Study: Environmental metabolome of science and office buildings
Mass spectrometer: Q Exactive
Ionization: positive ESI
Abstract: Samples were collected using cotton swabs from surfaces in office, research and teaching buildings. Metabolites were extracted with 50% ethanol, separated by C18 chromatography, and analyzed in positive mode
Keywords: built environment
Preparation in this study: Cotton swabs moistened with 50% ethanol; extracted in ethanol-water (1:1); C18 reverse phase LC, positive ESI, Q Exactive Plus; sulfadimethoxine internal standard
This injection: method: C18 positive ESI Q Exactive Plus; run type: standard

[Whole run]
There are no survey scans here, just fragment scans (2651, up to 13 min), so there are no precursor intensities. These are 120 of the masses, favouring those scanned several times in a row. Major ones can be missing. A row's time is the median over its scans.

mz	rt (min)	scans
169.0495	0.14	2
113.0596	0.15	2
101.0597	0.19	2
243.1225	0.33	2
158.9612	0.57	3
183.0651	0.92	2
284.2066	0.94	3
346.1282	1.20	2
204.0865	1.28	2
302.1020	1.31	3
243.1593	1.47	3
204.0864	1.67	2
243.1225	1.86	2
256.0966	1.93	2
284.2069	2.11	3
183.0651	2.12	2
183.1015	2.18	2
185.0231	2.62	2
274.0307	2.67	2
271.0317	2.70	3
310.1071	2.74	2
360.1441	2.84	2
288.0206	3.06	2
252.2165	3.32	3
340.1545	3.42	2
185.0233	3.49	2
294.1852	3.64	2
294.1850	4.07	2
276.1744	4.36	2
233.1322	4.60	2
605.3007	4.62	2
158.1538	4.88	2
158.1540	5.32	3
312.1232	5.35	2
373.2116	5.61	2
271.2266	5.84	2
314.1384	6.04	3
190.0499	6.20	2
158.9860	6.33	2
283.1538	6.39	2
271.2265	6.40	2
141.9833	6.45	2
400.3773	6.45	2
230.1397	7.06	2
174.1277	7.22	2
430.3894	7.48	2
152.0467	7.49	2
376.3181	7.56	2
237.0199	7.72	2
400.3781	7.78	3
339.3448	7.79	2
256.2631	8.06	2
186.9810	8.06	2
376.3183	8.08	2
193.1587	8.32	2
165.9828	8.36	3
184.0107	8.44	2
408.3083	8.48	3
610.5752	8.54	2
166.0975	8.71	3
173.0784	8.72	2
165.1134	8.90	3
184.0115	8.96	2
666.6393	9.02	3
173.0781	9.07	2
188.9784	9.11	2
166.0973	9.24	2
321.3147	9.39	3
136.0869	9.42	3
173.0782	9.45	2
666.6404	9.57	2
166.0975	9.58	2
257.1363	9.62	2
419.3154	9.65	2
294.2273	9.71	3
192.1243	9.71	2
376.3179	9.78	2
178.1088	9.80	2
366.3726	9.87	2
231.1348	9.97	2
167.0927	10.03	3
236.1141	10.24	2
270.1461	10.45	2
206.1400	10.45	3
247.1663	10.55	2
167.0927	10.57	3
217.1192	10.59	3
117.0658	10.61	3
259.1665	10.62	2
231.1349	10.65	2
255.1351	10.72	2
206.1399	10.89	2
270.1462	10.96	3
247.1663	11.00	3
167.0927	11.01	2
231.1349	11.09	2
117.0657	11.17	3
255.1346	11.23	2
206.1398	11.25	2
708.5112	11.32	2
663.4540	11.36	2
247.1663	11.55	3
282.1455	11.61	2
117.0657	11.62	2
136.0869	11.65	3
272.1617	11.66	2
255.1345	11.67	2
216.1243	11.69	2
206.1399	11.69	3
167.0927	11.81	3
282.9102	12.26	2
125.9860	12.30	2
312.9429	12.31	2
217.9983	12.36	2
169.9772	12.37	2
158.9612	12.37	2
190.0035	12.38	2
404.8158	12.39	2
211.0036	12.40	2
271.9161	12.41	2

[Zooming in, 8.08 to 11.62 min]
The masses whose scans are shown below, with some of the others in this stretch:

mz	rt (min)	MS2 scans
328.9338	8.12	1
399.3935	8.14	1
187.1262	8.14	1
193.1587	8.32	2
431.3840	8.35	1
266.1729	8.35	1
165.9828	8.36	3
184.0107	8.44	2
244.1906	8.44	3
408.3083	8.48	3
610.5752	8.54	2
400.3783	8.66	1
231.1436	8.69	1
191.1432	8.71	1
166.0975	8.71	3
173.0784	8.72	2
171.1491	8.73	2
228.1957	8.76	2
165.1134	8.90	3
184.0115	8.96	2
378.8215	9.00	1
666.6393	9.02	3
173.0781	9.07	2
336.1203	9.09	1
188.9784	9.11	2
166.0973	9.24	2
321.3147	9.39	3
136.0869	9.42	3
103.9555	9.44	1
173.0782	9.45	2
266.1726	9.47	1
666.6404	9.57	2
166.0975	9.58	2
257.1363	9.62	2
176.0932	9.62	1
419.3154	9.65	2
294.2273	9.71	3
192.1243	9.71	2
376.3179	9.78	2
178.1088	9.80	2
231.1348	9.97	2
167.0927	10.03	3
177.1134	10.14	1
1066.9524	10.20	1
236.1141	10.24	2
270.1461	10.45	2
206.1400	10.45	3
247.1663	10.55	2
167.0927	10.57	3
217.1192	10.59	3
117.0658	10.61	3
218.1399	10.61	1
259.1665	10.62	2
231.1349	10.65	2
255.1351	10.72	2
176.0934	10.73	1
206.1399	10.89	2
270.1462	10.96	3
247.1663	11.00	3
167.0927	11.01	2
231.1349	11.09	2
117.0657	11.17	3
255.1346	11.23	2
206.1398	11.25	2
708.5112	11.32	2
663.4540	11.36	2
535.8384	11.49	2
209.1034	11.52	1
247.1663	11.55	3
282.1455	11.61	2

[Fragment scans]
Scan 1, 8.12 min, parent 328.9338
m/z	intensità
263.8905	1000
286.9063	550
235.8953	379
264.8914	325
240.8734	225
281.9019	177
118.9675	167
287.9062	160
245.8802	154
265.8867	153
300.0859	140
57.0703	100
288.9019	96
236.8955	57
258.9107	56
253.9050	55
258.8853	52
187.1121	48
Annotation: Reads as inorganic or metal-containing ion. (p = 0.80)

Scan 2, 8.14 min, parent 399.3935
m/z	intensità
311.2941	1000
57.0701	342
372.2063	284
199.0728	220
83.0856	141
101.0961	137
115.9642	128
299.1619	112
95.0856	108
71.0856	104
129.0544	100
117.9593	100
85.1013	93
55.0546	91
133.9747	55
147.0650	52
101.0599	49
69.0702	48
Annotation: Fragments with one fitting formula: 147.0650 C6H11O4+, 129.0544 C6H9O3+, 101.0961 C6H13O+, 95.0856 C7H11+, 85.1013 C6H13+, 83.0856 C6H11+, 71.0856 C5H11+, 57.0701 C4H9+, 55.0546 C4H7+. Formula candidates: C24H51N2O2+, score 0.23. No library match.

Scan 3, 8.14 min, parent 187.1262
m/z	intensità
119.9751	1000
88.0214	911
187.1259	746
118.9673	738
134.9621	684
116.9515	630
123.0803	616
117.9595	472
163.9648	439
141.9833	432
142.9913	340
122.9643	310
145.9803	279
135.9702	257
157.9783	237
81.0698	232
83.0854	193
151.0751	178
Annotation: Best ion formula, uncertain: C9H19N2S+. This spectrum alone may not be enough to confirm it. Much of the strong signal is not assigned to this ion.

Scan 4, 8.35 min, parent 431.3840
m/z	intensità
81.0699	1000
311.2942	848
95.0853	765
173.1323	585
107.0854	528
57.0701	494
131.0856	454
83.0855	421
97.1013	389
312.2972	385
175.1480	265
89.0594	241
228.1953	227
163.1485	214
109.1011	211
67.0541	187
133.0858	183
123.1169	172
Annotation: Fragments with one fitting formula: 173.1323 C13H17+, 163.1485 C12H19+, 133.0858 C6H13O3+, 131.0856 C10H11+, 123.1169 C9H15+, 109.1011 C8H13+, 107.0854 C8H11+, 97.1013 C7H13+, 95.0853 C7H11+, 89.0594 C4H9O2+, 83.0855 C6H11+, 81.0699 C6H9+, 67.0541 C5H7+, 57.0701 C4H9+. Often a marker: 133.0858 (polyethylene glycol unit), 89.0594 (polyethylene glycol unit); isomers are possible. No confident formula. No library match.

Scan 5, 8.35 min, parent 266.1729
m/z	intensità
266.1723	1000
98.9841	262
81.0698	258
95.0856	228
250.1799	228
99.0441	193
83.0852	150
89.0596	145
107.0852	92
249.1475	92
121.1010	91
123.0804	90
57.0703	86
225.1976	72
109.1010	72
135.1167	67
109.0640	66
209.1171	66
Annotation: Fragments with one fitting formula: 109.1010 C8H13+, 107.0852 C8H11+, 99.0441 C5H7O2+, 95.0856 C7H11+, 89.0596 C4H9O2+, 83.0852 C6H11+, 81.0698 C6H9+, 57.0703 C4H9+. Often a marker: 89.0596 (polyethylene glycol unit); isomers are possible. No confident formula. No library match.

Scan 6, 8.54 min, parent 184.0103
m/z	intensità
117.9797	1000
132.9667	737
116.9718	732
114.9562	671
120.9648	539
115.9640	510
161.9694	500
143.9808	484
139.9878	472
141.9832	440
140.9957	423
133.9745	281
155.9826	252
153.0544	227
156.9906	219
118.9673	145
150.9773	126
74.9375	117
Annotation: Reads as inorganic or metal-containing ion. (p = 0.80)

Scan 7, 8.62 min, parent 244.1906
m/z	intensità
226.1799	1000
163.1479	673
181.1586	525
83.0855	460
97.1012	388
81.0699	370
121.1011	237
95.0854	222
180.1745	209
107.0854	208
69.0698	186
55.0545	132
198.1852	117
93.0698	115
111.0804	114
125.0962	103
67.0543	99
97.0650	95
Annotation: Ion C13H26NO3+, likely [M+H]+ of C13H25NO3; structure open. (p = 0.84). Likely class: Fatty Acyls.
Candidates for C13H25NO3 [M+H]+, with the chance of each:
  13-amino-13-oxotridecanoic acid, NC(=O)CCCCCCCCCCCC(=O)O (in silico) 0.14
  none of these 0.86
Peak formulas, by exact mass:
  226.1799 C13H24NO2+ (loss of H2O)
  198.1852 C12H24NO+ (loss of CH2O2)
  181.1586 C12H21O+ (loss of CH5NO2)
  180.1745 C12H22N+ (loss of CH2O2 + H2O)
  163.1479 C12H19+
  125.0962 C8H13O+
  121.1011 C9H13+
  111.0804 C7H11O+
  107.0854 C8H11+
  97.1012 C7H13+
  97.0650 C6H9O+
  95.0854 C7H11+
  93.0698 C7H9+
  83.0855 C6H11+
  81.0699 C6H9+
  69.0698 C5H9+
  67.0543 C5H7+
  55.0545 C4H7+

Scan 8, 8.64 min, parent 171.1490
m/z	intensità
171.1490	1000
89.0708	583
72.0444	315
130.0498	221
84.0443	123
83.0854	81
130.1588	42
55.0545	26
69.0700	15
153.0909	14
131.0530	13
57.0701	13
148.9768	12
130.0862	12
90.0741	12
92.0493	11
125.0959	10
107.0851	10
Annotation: Ion C9H19N2O+, likely [M+H]+ of C9H18N2O; structure open. (p = 0.92).
Candidates for C9H18N2O [M+H]+, with the chance of each:
  3-Cyclohexyl-1,1-dimethylurea, CN(C)C(=O)NC1CCCCC1 0.14
  none of these 0.86
Peak formulas, by exact mass:
  171.1490 C9H19N2O+ precursor
  89.0708 C3H9N2O+ (loss of C6H10)
  84.0443 C4H6NO+ (loss of C5H13N)
  83.0854 C6H11+ (loss of C3H8N2O)
  72.0444 C3H6NO+ (loss of C6H13N)
  55.0545 C4H7+

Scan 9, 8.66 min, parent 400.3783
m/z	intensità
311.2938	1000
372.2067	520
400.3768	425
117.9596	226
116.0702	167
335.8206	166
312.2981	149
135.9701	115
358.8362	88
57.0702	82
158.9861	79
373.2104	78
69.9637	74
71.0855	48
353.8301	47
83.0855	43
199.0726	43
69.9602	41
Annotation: Best ion formula, uncertain: C24H50NO3+.

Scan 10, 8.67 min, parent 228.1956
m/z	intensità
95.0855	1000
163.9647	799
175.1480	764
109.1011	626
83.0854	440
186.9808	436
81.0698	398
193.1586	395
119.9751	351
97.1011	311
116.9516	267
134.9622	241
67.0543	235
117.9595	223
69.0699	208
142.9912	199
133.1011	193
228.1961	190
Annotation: Composition C13H26NO2+; not identified further. (p = 0.99).
Peak formulas, by exact mass:
  228.1961 C13H26NO2+ precursor
  193.1586 C13H21O+ (loss of H2O + NH3)
  175.1480 C13H19+ (loss of 2 H2O + NH3)
  133.1011 C10H13+
  109.1011 C8H13+
  97.1011 C7H13+
  95.0855 C7H11+
  83.0854 C6H11+
  81.0698 C6H9+
  69.0699 C5H9+
  67.0543 C5H7+

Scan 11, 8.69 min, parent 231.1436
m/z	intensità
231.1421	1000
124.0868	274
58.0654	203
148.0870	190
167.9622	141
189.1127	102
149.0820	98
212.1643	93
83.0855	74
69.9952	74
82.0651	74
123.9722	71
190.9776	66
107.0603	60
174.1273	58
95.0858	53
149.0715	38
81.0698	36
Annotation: Fragments with one fitting formula: 124.0868 C6H10N3+, 95.0858 C7H11+, 82.0651 C5H8N+, 58.0654 C3H8N+. No confident formula. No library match.

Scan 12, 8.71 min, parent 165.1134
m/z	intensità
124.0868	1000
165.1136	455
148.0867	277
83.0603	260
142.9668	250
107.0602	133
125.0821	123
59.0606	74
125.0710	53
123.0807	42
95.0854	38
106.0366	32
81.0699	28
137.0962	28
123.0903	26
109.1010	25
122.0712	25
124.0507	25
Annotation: Composition C8H13N4+; not identified further. (p = 1.00).
Peak formulas, by exact mass:
  165.1136 C8H13N4+ precursor
  148.0867 C8H10N3+ (loss of NH3)
  125.0821 C5H9N4+ (loss of C3H4)
  124.0868 C6H10N3+ (loss of C2H3N)
  107.0602 C6H7N2+ (loss of C2H6N2)
  83.0603 C4H7N2+ (loss of C4H6N2)
  59.0606 C2H7N2+

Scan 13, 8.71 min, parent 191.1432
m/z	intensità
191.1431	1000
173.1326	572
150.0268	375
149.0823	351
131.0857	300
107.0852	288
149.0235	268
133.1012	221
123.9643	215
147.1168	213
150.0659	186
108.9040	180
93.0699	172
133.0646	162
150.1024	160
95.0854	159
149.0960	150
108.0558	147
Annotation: Composition C13H19O+; not identified further. (p = 0.99).
Peak formulas, by exact mass:
  191.1431 C13H19O+ precursor
  173.1326 C13H17+ (loss of H2O)
  149.0960 C10H13O+ (loss of C3H6)
  147.1168 C11H15+ (loss of C2H4O)
  133.1012 C10H13+ (loss of C3H6O)
  133.0646 C9H9O+ (loss of C4H10)
  131.0857 C10H11+ (loss of C3H8O)
  107.0852 C8H11+ (loss of C5H8O)
  95.0854 C7H11+ (loss of C6H8O)
  93.0699 C7H9+ (loss of C6H10O)

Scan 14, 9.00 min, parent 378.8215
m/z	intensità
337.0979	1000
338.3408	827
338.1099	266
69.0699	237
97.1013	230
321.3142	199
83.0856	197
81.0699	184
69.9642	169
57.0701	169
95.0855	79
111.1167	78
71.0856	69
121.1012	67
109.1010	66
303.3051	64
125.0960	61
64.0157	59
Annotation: Fragments with one fitting formula: 125.0960 C8H13O+, 121.1012 C9H13+, 111.1167 C8H15+, 109.1010 C8H13+, 97.1013 C7H13+, 95.0855 C7H11+, 83.0856 C6H11+, 81.0699 C6H9+, 71.0856 C5H11+, 69.0699 C5H9+, 57.0701 C4H9+. No confident formula. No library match.

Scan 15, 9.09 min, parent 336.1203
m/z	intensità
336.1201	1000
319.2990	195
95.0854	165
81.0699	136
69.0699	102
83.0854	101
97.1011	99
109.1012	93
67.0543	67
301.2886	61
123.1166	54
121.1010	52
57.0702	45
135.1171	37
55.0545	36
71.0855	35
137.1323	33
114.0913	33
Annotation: Fragments with one fitting formula: 137.1323 C10H17+, 135.1171 C10H15+, 123.1166 C9H15+, 121.1010 C9H13+, 114.0913 C6H12NO+, 109.1012 C8H13+, 97.1011 C7H13+, 95.0854 C7H11+, 83.0854 C6H11+, 81.0699 C6H9+, 71.0855 C5H11+, 69.0699 C5H9+, 67.0543 C5H7+, 57.0702 C4H9+, 55.0545 C4H7+. No confident formula. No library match.

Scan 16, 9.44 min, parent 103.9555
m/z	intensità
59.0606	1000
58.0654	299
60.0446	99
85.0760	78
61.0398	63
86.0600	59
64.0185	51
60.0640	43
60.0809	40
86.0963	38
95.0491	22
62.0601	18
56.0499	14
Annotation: No confident formula. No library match.

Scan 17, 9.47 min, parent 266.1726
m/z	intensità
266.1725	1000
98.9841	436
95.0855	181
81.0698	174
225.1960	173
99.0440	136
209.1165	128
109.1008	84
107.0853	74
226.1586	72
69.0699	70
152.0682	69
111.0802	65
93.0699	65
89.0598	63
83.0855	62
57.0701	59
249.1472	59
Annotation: Ion C13H25NNaO3+, likely [M+Na]+ of C13H25NO3; structure open. Another ion of the same compound would help confirm this. (p = 0.79).
Peak formulas, by exact mass:
  266.1725 C13H25NNaO3+ precursor
  152.0682 C6H11NNaO2+
  111.0802 C7H11O+
  109.1008 C8H13+
  107.0853 C8H11+
  99.0440 C5H7O2+
  95.0855 C7H11+
  93.0699 C7H9+
  83.0855 C6H11+
  81.0698 C6H9+
  69.0699 C5H9+
  57.0701 C4H9+

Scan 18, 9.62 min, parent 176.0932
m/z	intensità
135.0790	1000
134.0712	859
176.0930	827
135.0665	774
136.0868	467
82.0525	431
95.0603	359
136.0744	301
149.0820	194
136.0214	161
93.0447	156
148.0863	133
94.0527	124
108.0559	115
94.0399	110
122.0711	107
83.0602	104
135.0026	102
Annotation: Best ion formula, uncertain: C8H10N5+. (p = 0.50).
Peak formulas, by exact mass:
  176.0930 C8H10N5+ precursor
  149.0820 C7H9N4+ (loss of HCN)
  136.0868 C7H10N3+ (loss of CN2)
  136.0744 C6H8N4+•
  135.0790 C7H9N3+•
  135.0665 C6H7N4+ (loss of C2H3N)
  134.0712 C7H8N3+ (loss of CH2N2)
  122.0711 C6H8N3+ (loss of C2H2N2)
  108.0559 C5H6N3+ (loss of C3H4N2)
  95.0603 C5H7N2+ (loss of C3H3N3)
  94.0527 C5H6N2+•
  94.0399 C4H4N3+ (loss of C4H6N2)
  93.0447 C5H5N2+ (loss of C3H5N3)
  83.0602 C4H7N2+ (loss of C4H3N3)

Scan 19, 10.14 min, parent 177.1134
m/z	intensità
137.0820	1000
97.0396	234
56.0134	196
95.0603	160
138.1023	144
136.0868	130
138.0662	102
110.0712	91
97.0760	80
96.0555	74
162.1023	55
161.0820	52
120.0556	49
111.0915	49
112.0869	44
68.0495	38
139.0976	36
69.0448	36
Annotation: Composition C9H13N4+; not identified further. Possibly formed in the source. (p = 0.95).
Peak formulas, by exact mass:
  161.0820 C8H9N4+ (loss of CH4)
  138.1023 C7H12N3+ (loss of C2HN)
  137.0820 C6H9N4+ (loss of C3H4)
  136.0868 C7H10N3+ (loss of C2H3N)
  120.0556 C6H6N3+ (loss of C3H7N)
  112.0869 C5H10N3+ (loss of C4H3N)
  111.0915 C6H11N2+ (loss of C3H2N2)
  110.0712 C5H8N3+ (loss of C4H5N)
  97.0760 C5H9N2+ (loss of C4H4N2)
  96.0555 C4H6N3+ (loss of C5H7N)
  95.0603 C5H7N2+ (loss of C4H6N2)

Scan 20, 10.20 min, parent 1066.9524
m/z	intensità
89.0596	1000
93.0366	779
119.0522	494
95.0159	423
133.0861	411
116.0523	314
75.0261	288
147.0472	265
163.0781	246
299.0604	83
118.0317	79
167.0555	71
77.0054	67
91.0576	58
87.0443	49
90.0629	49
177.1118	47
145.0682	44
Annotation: Fragments with one fitting formula: 133.0861 C6H13O3+, 89.0596 C4H9O2+. Often a marker: 133.0861 (polyethylene glycol unit), 89.0596 (polyethylene glycol unit); isomers are possible. No confident formula. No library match.

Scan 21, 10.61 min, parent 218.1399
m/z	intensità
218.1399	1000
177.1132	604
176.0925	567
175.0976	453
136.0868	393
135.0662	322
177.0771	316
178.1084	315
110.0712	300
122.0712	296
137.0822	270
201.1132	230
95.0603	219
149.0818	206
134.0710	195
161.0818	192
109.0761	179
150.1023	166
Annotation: Best ion formula, uncertain: C11H16N5+. (p = 0.56).
Peak formulas, by exact mass:
  218.1399 C11H16N5+ precursor
  201.1132 C11H13N4+ (loss of NH3)
  178.1084 C8H12N5+ (loss of C3H4)
  176.0925 C8H10N5+ (loss of C3H6)
  175.0976 C9H11N4+ (loss of C2H5N)
  161.0818 C8H9N4+ (loss of C3H7N)
  150.1023 C8H12N3+ (loss of C3H4N2)
  149.0818 C7H9N4+ (loss of C4H7N)
  137.0822 C6H9N4+ (loss of C5H7N)
  136.0868 C7H10N3+ (loss of C4H6N2)
  135.0662 C6H7N4+ (loss of C5H9N)
  134.0710 C7H8N3+ (loss of C4H8N2)
  122.0712 C6H8N3+ (loss of C5H8N2)
  110.0712 C5H8N3+
  109.0761 C6H9N2+
  95.0603 C5H7N2+

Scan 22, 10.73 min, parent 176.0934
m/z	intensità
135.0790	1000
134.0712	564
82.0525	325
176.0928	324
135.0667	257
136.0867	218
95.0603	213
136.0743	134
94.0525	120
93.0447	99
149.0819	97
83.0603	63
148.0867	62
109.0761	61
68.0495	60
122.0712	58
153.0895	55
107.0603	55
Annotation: Best ion formula, uncertain: C8H10N5+. (p = 0.50).
Peak formulas, by exact mass:
  176.0928 C8H10N5+ precursor
  149.0819 C7H9N4+ (loss of HCN)
  136.0867 C7H10N3+ (loss of CN2)
  136.0743 C6H8N4+•
  135.0790 C7H9N3+•
  135.0667 C6H7N4+ (loss of C2H3N)
  134.0712 C7H8N3+ (loss of CH2N2)
  122.0712 C6H8N3+ (loss of C2H2N2)
  109.0761 C6H9N2+ (loss of C2HN3)
  107.0603 C6H7N2+ (loss of C2H3N3)
  95.0603 C5H7N2+ (loss of C3H3N3)
  94.0525 C5H6N2+•
  93.0447 C5H5N2+ (loss of C3H5N3)
  83.0603 C4H7N2+ (loss of C4H3N3)
  68.0495 C4H6N+

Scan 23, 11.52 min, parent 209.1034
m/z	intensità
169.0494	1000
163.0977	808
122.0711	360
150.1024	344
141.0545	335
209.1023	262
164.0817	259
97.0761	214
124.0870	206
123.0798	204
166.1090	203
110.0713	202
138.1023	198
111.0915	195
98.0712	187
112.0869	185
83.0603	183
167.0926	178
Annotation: Best ion formula, uncertain: C9H13N4O2+. A better scan would help confirm this. (p = 0.76).
Peak formulas, by exact mass:
  209.1023 C9H13N4O2+ precursor
  167.0926 C7H11N4O+ (loss of C2H2O)
  164.0817 C8H10N3O+ (loss of CH3NO)
  163.0977 C8H11N4+ (loss of CH2O2)
  150.1024 C8H12N3+ (loss of CHNO2)
  138.1023 C7H12N3+ (loss of C2HNO2)
  124.0870 C6H10N3+ (loss of C3H3NO2)
  122.0711 C6H8N3+ (loss of C3H5NO2)
  112.0869 C5H10N3+ (loss of C4H3NO2)
  111.0915 C6H11N2+ (loss of C3H2N2O2)
  110.0713 C5H8N3+ (loss of C4H5NO2)
  98.0712 C4H8N3+
  97.0761 C5H9N2+
  83.0603 C4H7N2+

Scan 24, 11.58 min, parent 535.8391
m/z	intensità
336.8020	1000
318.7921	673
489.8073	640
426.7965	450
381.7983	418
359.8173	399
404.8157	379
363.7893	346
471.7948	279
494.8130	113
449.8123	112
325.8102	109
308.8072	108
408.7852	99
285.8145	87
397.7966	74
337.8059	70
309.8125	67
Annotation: Reads as inorganic or metal-containing ion. (p = 0.80)

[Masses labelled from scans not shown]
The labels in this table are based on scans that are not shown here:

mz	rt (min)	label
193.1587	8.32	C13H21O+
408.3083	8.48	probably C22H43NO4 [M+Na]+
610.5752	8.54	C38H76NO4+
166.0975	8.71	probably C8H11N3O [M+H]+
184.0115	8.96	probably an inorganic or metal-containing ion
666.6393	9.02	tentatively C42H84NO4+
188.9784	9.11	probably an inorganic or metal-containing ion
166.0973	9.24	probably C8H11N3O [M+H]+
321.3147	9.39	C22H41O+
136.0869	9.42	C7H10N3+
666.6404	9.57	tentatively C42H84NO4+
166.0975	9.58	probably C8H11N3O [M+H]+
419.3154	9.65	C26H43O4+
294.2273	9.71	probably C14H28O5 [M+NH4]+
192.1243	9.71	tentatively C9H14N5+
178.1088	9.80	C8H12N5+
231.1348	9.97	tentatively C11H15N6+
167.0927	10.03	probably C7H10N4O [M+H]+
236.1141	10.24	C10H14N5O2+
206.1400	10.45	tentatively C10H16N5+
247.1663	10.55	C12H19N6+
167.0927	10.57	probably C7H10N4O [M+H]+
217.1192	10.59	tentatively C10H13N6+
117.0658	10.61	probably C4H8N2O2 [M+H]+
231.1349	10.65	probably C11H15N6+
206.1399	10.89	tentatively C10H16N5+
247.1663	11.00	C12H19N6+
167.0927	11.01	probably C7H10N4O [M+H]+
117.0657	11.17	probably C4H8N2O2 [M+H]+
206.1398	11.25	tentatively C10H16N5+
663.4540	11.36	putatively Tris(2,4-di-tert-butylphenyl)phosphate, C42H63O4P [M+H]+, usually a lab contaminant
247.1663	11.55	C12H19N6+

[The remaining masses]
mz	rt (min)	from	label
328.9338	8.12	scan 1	probably an inorganic or metal-containing ion
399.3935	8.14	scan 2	unassigned
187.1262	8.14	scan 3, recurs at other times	tentatively C9H19N2S+ (the spectrum may be mixed) (perhaps background, or a peak's tail)
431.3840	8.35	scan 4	unassigned
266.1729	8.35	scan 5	unassigned
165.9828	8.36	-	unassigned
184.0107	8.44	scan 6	probably an inorganic or metal-containing ion
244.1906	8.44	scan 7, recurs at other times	probably C13H25NO3 [M+H]+ (perhaps background, or a peak's tail)
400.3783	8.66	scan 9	tentatively C24H50NO3+
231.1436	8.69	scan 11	unassigned
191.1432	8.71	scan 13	C13H19O+
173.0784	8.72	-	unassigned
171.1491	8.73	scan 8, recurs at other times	probably C9H18N2O [M+H]+ (perhaps background, or a peak's tail)
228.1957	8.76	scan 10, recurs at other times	C13H26NO2+ (perhaps background, or a peak's tail)
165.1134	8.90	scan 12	C8H13N4+
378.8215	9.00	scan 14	unassigned
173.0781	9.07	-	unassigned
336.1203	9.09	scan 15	unassigned
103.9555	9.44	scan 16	unassigned
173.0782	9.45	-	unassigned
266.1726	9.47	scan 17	probably C13H25NO3 [M+Na]+
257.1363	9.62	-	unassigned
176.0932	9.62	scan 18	tentatively C8H10N5+
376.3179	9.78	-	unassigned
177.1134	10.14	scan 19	probably C9H13N4+
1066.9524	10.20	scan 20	unassigned
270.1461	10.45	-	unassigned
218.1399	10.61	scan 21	tentatively C11H16N5+
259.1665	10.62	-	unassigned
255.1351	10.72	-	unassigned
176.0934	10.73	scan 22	tentatively C8H10N5+
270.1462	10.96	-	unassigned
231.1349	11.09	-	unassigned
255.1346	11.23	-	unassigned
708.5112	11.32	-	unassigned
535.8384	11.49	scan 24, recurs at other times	probably an inorganic or metal-containing ion (perhaps background, or a peak's tail)
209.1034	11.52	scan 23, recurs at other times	tentatively C9H13N4O2+ (perhaps background, or a peak's tail)
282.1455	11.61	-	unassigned